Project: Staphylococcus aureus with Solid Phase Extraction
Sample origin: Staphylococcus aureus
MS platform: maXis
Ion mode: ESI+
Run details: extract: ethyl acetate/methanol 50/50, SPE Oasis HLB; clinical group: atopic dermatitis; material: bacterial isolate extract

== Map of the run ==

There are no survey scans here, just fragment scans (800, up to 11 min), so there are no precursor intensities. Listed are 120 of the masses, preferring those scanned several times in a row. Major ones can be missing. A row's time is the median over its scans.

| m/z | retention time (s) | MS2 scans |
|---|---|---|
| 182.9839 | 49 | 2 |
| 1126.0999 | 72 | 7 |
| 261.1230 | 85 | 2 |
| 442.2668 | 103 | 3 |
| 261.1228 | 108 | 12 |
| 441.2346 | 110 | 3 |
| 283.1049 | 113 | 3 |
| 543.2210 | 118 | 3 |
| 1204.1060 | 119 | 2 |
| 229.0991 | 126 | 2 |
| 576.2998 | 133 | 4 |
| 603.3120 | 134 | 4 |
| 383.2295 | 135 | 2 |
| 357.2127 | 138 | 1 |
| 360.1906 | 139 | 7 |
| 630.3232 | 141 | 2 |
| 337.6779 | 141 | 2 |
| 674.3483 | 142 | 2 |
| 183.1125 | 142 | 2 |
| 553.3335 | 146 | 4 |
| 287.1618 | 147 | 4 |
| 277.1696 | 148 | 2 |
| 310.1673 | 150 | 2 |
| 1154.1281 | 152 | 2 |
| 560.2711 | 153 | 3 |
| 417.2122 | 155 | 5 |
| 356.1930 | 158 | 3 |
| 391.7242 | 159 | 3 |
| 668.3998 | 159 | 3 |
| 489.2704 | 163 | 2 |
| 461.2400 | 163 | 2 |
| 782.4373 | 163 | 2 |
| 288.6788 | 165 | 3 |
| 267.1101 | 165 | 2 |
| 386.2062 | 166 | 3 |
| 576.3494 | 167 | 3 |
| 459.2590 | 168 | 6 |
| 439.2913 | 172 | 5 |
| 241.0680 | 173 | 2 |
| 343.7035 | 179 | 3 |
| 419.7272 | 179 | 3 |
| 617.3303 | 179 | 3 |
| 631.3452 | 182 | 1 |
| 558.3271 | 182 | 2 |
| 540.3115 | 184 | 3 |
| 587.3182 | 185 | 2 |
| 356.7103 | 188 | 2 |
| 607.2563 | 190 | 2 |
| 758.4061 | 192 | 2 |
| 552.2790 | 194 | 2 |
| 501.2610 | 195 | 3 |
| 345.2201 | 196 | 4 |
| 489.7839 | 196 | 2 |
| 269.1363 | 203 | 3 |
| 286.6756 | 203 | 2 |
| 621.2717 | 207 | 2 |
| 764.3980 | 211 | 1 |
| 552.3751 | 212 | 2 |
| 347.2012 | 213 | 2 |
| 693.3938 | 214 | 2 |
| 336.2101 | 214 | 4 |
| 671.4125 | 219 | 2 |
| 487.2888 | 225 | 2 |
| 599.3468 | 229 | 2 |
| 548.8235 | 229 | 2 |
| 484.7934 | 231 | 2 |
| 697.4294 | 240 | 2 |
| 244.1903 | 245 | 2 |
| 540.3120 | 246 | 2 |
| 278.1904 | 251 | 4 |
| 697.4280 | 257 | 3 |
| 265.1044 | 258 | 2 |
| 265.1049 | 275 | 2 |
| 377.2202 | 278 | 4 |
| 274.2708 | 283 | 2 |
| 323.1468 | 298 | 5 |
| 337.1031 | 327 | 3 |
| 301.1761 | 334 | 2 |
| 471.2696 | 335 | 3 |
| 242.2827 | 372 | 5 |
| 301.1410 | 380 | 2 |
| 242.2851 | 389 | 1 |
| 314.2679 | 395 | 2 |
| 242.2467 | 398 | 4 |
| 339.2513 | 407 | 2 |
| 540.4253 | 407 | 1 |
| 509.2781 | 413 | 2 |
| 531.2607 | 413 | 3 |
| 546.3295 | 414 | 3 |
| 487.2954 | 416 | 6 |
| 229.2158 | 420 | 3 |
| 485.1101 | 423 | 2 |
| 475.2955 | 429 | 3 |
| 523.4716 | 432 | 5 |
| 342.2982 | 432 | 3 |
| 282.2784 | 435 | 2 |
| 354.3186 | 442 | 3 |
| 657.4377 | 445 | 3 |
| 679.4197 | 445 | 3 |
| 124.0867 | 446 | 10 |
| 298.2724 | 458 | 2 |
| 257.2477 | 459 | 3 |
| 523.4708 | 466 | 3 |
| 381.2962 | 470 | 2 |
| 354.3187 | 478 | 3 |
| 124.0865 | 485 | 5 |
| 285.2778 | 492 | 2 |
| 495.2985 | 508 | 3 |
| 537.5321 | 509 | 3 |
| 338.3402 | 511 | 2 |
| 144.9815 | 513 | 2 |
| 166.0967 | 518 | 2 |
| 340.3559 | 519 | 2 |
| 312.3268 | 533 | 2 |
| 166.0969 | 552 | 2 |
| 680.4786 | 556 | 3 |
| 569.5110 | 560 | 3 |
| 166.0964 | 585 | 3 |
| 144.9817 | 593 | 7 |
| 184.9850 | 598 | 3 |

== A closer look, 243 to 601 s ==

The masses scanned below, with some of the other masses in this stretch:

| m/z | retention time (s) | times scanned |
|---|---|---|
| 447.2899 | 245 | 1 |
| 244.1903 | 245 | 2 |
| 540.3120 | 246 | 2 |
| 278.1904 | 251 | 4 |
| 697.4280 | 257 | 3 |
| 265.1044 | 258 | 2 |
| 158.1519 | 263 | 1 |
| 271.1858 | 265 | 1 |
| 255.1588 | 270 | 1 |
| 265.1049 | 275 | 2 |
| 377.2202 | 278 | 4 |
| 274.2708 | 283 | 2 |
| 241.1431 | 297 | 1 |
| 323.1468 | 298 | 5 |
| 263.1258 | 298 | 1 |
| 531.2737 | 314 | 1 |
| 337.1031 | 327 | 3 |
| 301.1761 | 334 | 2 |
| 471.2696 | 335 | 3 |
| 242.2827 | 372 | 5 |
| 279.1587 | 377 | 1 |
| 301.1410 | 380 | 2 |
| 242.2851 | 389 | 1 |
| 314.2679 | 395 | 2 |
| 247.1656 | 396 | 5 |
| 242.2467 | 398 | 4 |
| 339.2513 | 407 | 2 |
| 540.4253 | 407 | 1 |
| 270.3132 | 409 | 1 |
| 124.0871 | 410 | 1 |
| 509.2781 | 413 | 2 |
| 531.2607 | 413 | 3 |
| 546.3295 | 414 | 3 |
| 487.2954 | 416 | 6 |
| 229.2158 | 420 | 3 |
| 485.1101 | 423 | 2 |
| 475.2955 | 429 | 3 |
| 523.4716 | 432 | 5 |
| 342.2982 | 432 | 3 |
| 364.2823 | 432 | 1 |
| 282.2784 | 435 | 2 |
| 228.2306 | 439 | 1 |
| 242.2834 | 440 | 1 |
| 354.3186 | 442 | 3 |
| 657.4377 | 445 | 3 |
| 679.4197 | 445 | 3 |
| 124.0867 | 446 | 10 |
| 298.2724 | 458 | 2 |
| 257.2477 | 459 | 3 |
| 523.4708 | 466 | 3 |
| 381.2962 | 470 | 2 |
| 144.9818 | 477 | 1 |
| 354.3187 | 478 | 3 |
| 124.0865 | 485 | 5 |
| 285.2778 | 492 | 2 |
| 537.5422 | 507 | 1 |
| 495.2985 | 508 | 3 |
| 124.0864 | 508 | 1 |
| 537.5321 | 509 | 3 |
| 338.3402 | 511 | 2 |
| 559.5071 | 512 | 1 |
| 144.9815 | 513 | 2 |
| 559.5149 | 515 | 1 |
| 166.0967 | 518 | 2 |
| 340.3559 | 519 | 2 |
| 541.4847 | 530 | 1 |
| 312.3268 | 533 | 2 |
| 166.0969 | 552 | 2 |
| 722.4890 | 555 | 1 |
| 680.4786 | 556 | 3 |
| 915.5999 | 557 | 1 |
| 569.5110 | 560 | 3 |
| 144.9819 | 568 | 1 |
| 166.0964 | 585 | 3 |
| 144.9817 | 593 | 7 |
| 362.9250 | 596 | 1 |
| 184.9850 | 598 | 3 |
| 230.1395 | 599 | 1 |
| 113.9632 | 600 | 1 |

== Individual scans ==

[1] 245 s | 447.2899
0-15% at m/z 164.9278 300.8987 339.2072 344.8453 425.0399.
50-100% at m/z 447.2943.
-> Best ion formula, uncertain: C21H44NaO8+. Another ion of the same compound would help confirm this.

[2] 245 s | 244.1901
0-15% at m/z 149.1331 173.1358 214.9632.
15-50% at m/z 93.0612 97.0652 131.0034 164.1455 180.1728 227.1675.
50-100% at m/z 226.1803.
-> Likely N-Undecanoylglycine, CCCCCCCCCCC(=O)NCC(=O)O or a close isomer (C13H25NO3, [M+H]+).
Assigned peaks: 226.1803 = C13H24NO2+ loss of H2O; 180.1728 = C12H22N+ loss of CH2O2 + H2O; 149.1331 = C11H17+; 97.0652 = C6H9O+ loss of C7H17NO2

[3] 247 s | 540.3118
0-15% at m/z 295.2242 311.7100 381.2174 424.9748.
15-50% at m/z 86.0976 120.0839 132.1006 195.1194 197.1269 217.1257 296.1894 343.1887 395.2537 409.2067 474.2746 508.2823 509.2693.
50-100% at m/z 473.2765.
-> Neutral losses: CH5N to 509.2693, CH4O to 508.2823. Low-mass fragments fit 86.0976 C5H12N+. No formula scored well. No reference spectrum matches.

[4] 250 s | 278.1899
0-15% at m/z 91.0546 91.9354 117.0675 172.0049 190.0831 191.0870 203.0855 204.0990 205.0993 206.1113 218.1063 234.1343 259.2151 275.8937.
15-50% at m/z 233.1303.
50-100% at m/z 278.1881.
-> Composition C20H24N+; not identified further. Likely class: Dibenzocycloheptenes. This scan alone may not settle the call.
Assigned peaks: 278.1881 = precursor; 233.1303 = C18H17+ loss of C2H7N; 205.0993 = C16H13+ loss of C4H11N; 191.0870 = C15H11+ loss of C5H13N; 91.0546 = C7H7+ loss of C13H17N

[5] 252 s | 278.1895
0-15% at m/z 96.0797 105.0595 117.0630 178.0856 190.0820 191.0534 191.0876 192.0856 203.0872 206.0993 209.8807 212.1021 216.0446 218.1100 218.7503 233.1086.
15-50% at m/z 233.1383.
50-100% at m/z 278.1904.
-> Composition C20H24N+; not identified further. This scan alone may not settle the call.

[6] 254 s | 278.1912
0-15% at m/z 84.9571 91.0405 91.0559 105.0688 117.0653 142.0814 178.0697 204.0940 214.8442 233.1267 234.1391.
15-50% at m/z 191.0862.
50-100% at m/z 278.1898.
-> Composition C20H24N+; not identified further.

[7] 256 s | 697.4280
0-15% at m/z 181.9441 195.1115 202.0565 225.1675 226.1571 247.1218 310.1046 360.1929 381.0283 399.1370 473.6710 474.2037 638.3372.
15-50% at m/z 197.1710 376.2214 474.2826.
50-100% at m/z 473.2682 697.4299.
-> Ion C37H57N6O7+, likely [M+H]+ of C37H56N6O7; structure open. Likely class: Polypeptides. This scan alone may not settle the call.
Assigned peaks: 697.4299 = precursor; 399.1370 = C18H19N6O5+; 247.1218 = C17H15N2+; 226.1571 = C16H20N+; 225.1675 = C6H21N6O3+; 202.0565 = C5H8N5O4+; 195.1115 = C10H15N2O2+

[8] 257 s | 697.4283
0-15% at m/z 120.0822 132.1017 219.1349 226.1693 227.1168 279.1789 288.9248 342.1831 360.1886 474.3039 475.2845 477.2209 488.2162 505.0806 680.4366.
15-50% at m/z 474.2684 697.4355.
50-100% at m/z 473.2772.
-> Ion C37H57N6O7+, likely [M+H]+ of C37H56N6O7; structure open. Likely class: Polypeptides. This scan alone may not settle the call.
Assigned peaks: 488.2162 = C23H30N5O7+; 227.1168 = C14H15N2O+; 132.1017 = C6H14NO2+; 120.0822 = C8H10N+

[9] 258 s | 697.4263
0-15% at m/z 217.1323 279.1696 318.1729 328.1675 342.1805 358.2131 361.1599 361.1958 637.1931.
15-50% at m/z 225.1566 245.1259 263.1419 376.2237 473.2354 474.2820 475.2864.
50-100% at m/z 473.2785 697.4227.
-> Ion C37H57N6O7+, likely [M+H]+ of C37H56N6O7; structure open. Likely class: Polypeptides.
Assigned peaks: 697.4227 = precursor; 473.2354 = C24H33N4O6+; 279.1696 = C15H23N2O3+; 263.1419 = C19H19O+; 217.1323 = C13H17N2O+

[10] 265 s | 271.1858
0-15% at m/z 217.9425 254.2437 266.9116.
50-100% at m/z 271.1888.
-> Composition C13H28NaO4+; not identified further. Another ion of the same compound would help confirm this.

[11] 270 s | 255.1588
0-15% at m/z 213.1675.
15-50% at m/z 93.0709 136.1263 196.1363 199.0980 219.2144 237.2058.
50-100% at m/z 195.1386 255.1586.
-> Composition C14H23O4+; not identified further. This scan alone may not settle the call.

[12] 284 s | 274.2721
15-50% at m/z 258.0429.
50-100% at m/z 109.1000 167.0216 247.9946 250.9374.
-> Best ion formula, uncertain: C16H36NO2+. This scan alone may not settle the call.

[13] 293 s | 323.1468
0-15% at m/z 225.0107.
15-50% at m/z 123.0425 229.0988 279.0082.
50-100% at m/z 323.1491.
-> Best ion formula, uncertain: C15H24NaO6+. This scan alone may not settle the call.

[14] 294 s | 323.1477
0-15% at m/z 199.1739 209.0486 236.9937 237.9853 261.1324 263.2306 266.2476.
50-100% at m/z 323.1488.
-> Best ion formula, uncertain: C15H24NaO6+. This scan alone may not settle the call.

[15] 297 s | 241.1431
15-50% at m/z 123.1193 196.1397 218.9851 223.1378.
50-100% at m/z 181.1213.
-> Best ion formula, uncertain: C13H21O4+.
Assigned peaks: 181.1213 = C11H17O2+ loss of C2H4O2
Candidates for C13H20O4 [M+H]+, with the chance of each: methyl 2-hydroxy-4-oxo-6-pentylcyclohex-2-ene-1-carboxylate, CCCCCC1CC(=O)C=C(O)C1C(=O)OC, p=0.14; not listed, p=0.86

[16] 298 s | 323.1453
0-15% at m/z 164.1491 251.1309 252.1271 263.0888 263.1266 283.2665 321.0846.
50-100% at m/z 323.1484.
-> Best ion formula, uncertain: C15H24NaO6+. This scan alone may not settle the call.

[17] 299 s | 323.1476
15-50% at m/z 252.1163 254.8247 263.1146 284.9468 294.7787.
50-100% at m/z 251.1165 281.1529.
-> Best ion formula, uncertain: C15H24NaO6+. This scan alone may not settle the call.

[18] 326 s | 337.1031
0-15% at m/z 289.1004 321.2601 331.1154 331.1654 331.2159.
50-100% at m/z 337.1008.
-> Composition C18H18NaO5+; not identified further. Another ion of the same compound would help confirm this.

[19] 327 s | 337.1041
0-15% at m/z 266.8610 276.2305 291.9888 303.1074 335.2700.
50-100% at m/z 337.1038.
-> Composition C18H18NaO5+; not identified further. Another ion of the same compound would help confirm this.

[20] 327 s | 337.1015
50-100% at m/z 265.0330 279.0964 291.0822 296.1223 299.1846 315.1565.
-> Composition C18H18NaO5+; not identified further. Another ion of the same compound would help confirm this.

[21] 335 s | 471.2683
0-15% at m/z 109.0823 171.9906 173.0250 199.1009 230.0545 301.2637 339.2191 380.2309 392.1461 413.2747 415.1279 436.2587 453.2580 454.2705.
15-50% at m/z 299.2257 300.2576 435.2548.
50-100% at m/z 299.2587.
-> Probably LPG 15:0, C21H43O9P, as [M+H]+.
Assigned peaks: 453.2580 = C21H42O8P+ loss of H2O; 339.2191 = C19H31O5+; 299.2587 = C18H35O3+ loss of C3H9O6P

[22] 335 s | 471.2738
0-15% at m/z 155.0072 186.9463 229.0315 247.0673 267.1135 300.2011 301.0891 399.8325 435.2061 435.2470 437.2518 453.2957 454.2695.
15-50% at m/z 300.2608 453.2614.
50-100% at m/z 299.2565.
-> A weak lead: LPG 15:0, C21H43O9P, [M+H]+. This scan alone may not settle the call.
Assigned peaks: 453.2614 = C21H42O8P+ loss of H2O; 435.2470 = C21H40O7P+ loss of 2 H2O; 299.2565 = C18H35O3+ loss of C3H9O6P

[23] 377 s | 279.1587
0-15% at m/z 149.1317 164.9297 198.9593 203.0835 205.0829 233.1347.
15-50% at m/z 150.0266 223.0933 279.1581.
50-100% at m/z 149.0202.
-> Tentatively Dibutyl phthalate, CCCCOC(=O)c1ccccc1C(=O)OCCCC or a related isomer (C16H22O4, [M+H]+). Some main peaks are unassigned, so the spectrum may be mixed.

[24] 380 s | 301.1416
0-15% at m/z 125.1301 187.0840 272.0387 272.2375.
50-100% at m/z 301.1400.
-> Appears at about the same time as scan 23, and together they fit one molecule, C16H22O4, as [M+H]+ there and [M+Na]+ here. The ion is then C16H22NaO4+.

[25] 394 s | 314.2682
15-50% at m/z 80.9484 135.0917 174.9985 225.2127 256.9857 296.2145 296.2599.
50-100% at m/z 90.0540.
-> Neutral losses: H2O to 296.2599. Low-mass fragments fit 90.0540 C3H8NO2+. No formula scored well. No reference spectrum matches.

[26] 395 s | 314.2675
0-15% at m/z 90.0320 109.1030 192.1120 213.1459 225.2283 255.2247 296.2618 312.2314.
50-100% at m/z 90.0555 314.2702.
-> A weak lead: FA 15:0 amide of alanine, C18H35NO3, [M+H]+.
Assigned peaks: 314.2702 = precursor; 213.1459 = C12H21O3+ loss of C6H15N; 90.0555 = C3H8NO2+; 90.0320 = C6H4N+

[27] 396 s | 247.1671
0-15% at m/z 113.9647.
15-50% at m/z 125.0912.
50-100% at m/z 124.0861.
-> Best ion formula, uncertain: C12H19N6+. This scan alone may not settle the call.
Assigned peaks: 124.0861 = C6H10N3+ loss of C6H9N3

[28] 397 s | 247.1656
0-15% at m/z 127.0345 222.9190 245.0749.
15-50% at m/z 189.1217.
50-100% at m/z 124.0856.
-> Best ion formula, uncertain: C12H19N6+. This scan alone may not settle the call.
Assigned peaks: 124.0856 = C6H10N3+ loss of C6H9N3

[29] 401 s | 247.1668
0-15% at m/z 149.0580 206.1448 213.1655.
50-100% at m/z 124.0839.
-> Best ion formula, uncertain: C12H19N6+. This scan alone may not settle the call. Some main peaks are unassigned, so the spectrum may be mixed.

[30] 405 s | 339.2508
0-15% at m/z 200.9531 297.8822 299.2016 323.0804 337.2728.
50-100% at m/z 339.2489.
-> Best ion formula, uncertain: C18H36NaO4+.

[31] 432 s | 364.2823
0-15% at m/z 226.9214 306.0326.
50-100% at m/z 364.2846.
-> Composition C20H39NNaO3+; not identified further. Another ion of the same compound would help confirm this.

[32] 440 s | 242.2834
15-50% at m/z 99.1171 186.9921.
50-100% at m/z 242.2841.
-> Best ion formula, uncertain: C16H36N+. This scan alone may not settle the call.
Assigned peaks: 242.2841 = precursor; 99.1171 = C7H15+ loss of C9H21N

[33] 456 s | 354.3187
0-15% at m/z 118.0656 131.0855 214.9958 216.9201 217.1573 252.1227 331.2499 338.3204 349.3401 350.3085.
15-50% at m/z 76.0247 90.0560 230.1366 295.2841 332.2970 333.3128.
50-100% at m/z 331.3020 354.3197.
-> Low-mass fragments fit 131.0855 C10H11+, 90.0560 C3H8NO2+. No formula scored well. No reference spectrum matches.

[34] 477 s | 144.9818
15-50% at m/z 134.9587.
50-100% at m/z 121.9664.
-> Best ion formula, uncertain: C5H2N2NaS+. This scan alone may not settle the call. Some main peaks are unassigned, so the spectrum may be mixed.

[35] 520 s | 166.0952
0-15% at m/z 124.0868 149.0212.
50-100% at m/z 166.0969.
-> Ion C8H12N3O+, likely [M+H]+ of C8H11N3O; structure open. Likely class: Organonitrogen compounds. This scan alone may not settle the call.
Assigned peaks: 166.0969 = precursor; 124.0868 = C6H10N3+ loss of C2H2O

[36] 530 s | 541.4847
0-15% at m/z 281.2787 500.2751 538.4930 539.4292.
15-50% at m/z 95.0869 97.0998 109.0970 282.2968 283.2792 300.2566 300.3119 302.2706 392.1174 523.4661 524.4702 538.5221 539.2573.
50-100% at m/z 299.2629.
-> Best ion formula, uncertain: C33H65O5+. This scan alone may not settle the call. Some main peaks are unassigned, so the spectrum may be mixed.

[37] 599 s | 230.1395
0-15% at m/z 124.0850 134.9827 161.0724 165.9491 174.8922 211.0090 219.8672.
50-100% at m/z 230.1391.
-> Best ion formula, uncertain: C12H16N5+. Another ion of the same compound would help confirm this.

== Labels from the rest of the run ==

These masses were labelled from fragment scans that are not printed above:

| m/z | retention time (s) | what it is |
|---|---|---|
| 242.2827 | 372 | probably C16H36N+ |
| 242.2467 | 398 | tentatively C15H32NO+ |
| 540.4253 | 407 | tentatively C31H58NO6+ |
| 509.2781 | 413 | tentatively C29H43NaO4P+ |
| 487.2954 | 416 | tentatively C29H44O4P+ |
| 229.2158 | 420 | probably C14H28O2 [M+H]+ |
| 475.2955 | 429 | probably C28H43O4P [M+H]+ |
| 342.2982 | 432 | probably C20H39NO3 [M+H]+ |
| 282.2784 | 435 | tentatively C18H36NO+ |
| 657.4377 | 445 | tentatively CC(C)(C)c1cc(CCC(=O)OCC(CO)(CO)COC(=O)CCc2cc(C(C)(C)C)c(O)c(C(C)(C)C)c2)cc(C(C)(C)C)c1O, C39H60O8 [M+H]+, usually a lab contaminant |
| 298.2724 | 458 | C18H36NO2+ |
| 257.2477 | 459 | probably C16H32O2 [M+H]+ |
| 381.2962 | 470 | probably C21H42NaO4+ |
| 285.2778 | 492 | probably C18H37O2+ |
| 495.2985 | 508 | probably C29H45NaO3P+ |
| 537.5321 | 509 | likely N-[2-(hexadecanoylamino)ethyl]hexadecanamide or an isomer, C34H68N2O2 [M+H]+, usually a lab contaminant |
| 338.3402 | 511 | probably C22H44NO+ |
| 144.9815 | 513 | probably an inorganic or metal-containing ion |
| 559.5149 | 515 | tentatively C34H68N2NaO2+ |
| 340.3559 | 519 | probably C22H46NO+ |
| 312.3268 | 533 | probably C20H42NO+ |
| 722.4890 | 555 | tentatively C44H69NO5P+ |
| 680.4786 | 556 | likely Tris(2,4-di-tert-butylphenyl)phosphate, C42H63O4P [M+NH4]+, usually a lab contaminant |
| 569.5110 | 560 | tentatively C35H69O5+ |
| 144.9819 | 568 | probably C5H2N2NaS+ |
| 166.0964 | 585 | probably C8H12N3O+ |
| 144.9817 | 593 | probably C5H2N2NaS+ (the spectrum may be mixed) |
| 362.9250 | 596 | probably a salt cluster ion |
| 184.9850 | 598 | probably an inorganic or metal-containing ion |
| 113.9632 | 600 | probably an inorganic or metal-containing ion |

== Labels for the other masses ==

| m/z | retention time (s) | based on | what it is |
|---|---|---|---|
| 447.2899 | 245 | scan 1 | tentatively C21H44NaO8+ |
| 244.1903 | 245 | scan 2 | likely N-Undecanoylglycine or an isomer, C13H25NO3 [M+H]+ |
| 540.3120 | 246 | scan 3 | unassigned |
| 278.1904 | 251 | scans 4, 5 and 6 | probably C20H24N+ |
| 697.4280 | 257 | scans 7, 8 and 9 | probably C37H56N6O7 [M+H]+ |
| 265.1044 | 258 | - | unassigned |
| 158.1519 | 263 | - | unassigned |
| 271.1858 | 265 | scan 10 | probably C13H28NaO4+ |
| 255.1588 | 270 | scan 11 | probably C14H23O4+ |
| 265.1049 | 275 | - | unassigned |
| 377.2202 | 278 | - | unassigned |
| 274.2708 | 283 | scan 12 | tentatively C16H36NO2+ |
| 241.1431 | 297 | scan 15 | tentatively C13H21O4+ |
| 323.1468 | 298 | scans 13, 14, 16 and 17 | tentatively C15H24NaO6+ |
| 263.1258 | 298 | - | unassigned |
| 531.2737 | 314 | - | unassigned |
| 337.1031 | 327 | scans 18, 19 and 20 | probably C18H18NaO5+ |
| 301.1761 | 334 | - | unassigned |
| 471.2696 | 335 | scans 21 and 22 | likely LPG 15:0, C21H43O9P [M+H]+ |
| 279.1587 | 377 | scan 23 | tentatively Dibutyl phthalate or an isomer, C16H22O4 [M+H]+ (the spectrum may be mixed), usually a lab contaminant |
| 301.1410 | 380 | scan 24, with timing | probably [M+Na]+ of the molecule that gives 279.1587 (tentatively Dibutyl phthalate or an isomer), usually a lab contaminant |
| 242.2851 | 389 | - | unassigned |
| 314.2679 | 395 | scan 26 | tentatively FA 15:0 amide of alanine, C18H35NO3 [M+H]+ |
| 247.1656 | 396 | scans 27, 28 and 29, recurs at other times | tentatively C12H19N6+ (perhaps background, or a peak's tail) |
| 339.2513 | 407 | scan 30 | tentatively C18H36NaO4+ |
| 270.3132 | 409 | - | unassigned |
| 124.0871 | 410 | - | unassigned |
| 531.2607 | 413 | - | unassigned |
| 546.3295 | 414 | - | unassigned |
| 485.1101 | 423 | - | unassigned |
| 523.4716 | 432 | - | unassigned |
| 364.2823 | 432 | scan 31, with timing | probably [M+Na]+ of the molecule that gives 342.2982 (C20H39NO3) |
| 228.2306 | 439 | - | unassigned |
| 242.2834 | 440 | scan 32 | tentatively C16H36N+ |
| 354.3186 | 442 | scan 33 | unassigned |
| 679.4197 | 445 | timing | probably [M+Na]+ of the molecule that gives 657.4377 (C39H60O8), usually a lab contaminant |
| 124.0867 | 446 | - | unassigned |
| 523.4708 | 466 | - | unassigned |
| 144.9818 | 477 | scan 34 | tentatively C5H2N2NaS+ (the spectrum may be mixed) |
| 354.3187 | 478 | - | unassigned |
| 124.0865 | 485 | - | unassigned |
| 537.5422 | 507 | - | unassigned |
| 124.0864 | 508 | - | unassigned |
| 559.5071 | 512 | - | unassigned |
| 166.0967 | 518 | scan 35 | probably C8H11N3O [M+H]+ |
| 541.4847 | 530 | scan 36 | tentatively C33H65O5+ (the spectrum may be mixed) |
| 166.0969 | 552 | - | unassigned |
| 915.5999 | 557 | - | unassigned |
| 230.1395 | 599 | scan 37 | tentatively C12H16N5+ |

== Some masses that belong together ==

- At 377 s, 2 masses probably come from one molecule, tentatively Dibutyl phthalate or an isomer (C16H22O4), usually a lab contaminant: 279.1587 [M+H]+ and 301.1410 [M+Na]+.
- At 432 s, 2 masses probably come from one molecule, C20H39NO3: 342.2982 [M+H]+ and 364.2823 [M+Na]+.
- At 445 s, 2 masses probably come from one molecule, tentatively CC(C)(C)c1cc(CCC(=O)OCC(CO)(CO)COC(=O)CCc2cc(C(C)(C)C)c(O)c(C(C)(C)C)c2)cc(C(C)(C)C)c1O (C39H60O8), usually a lab contaminant: 657.4377 [M+H]+ and 679.4197 [M+Na]+.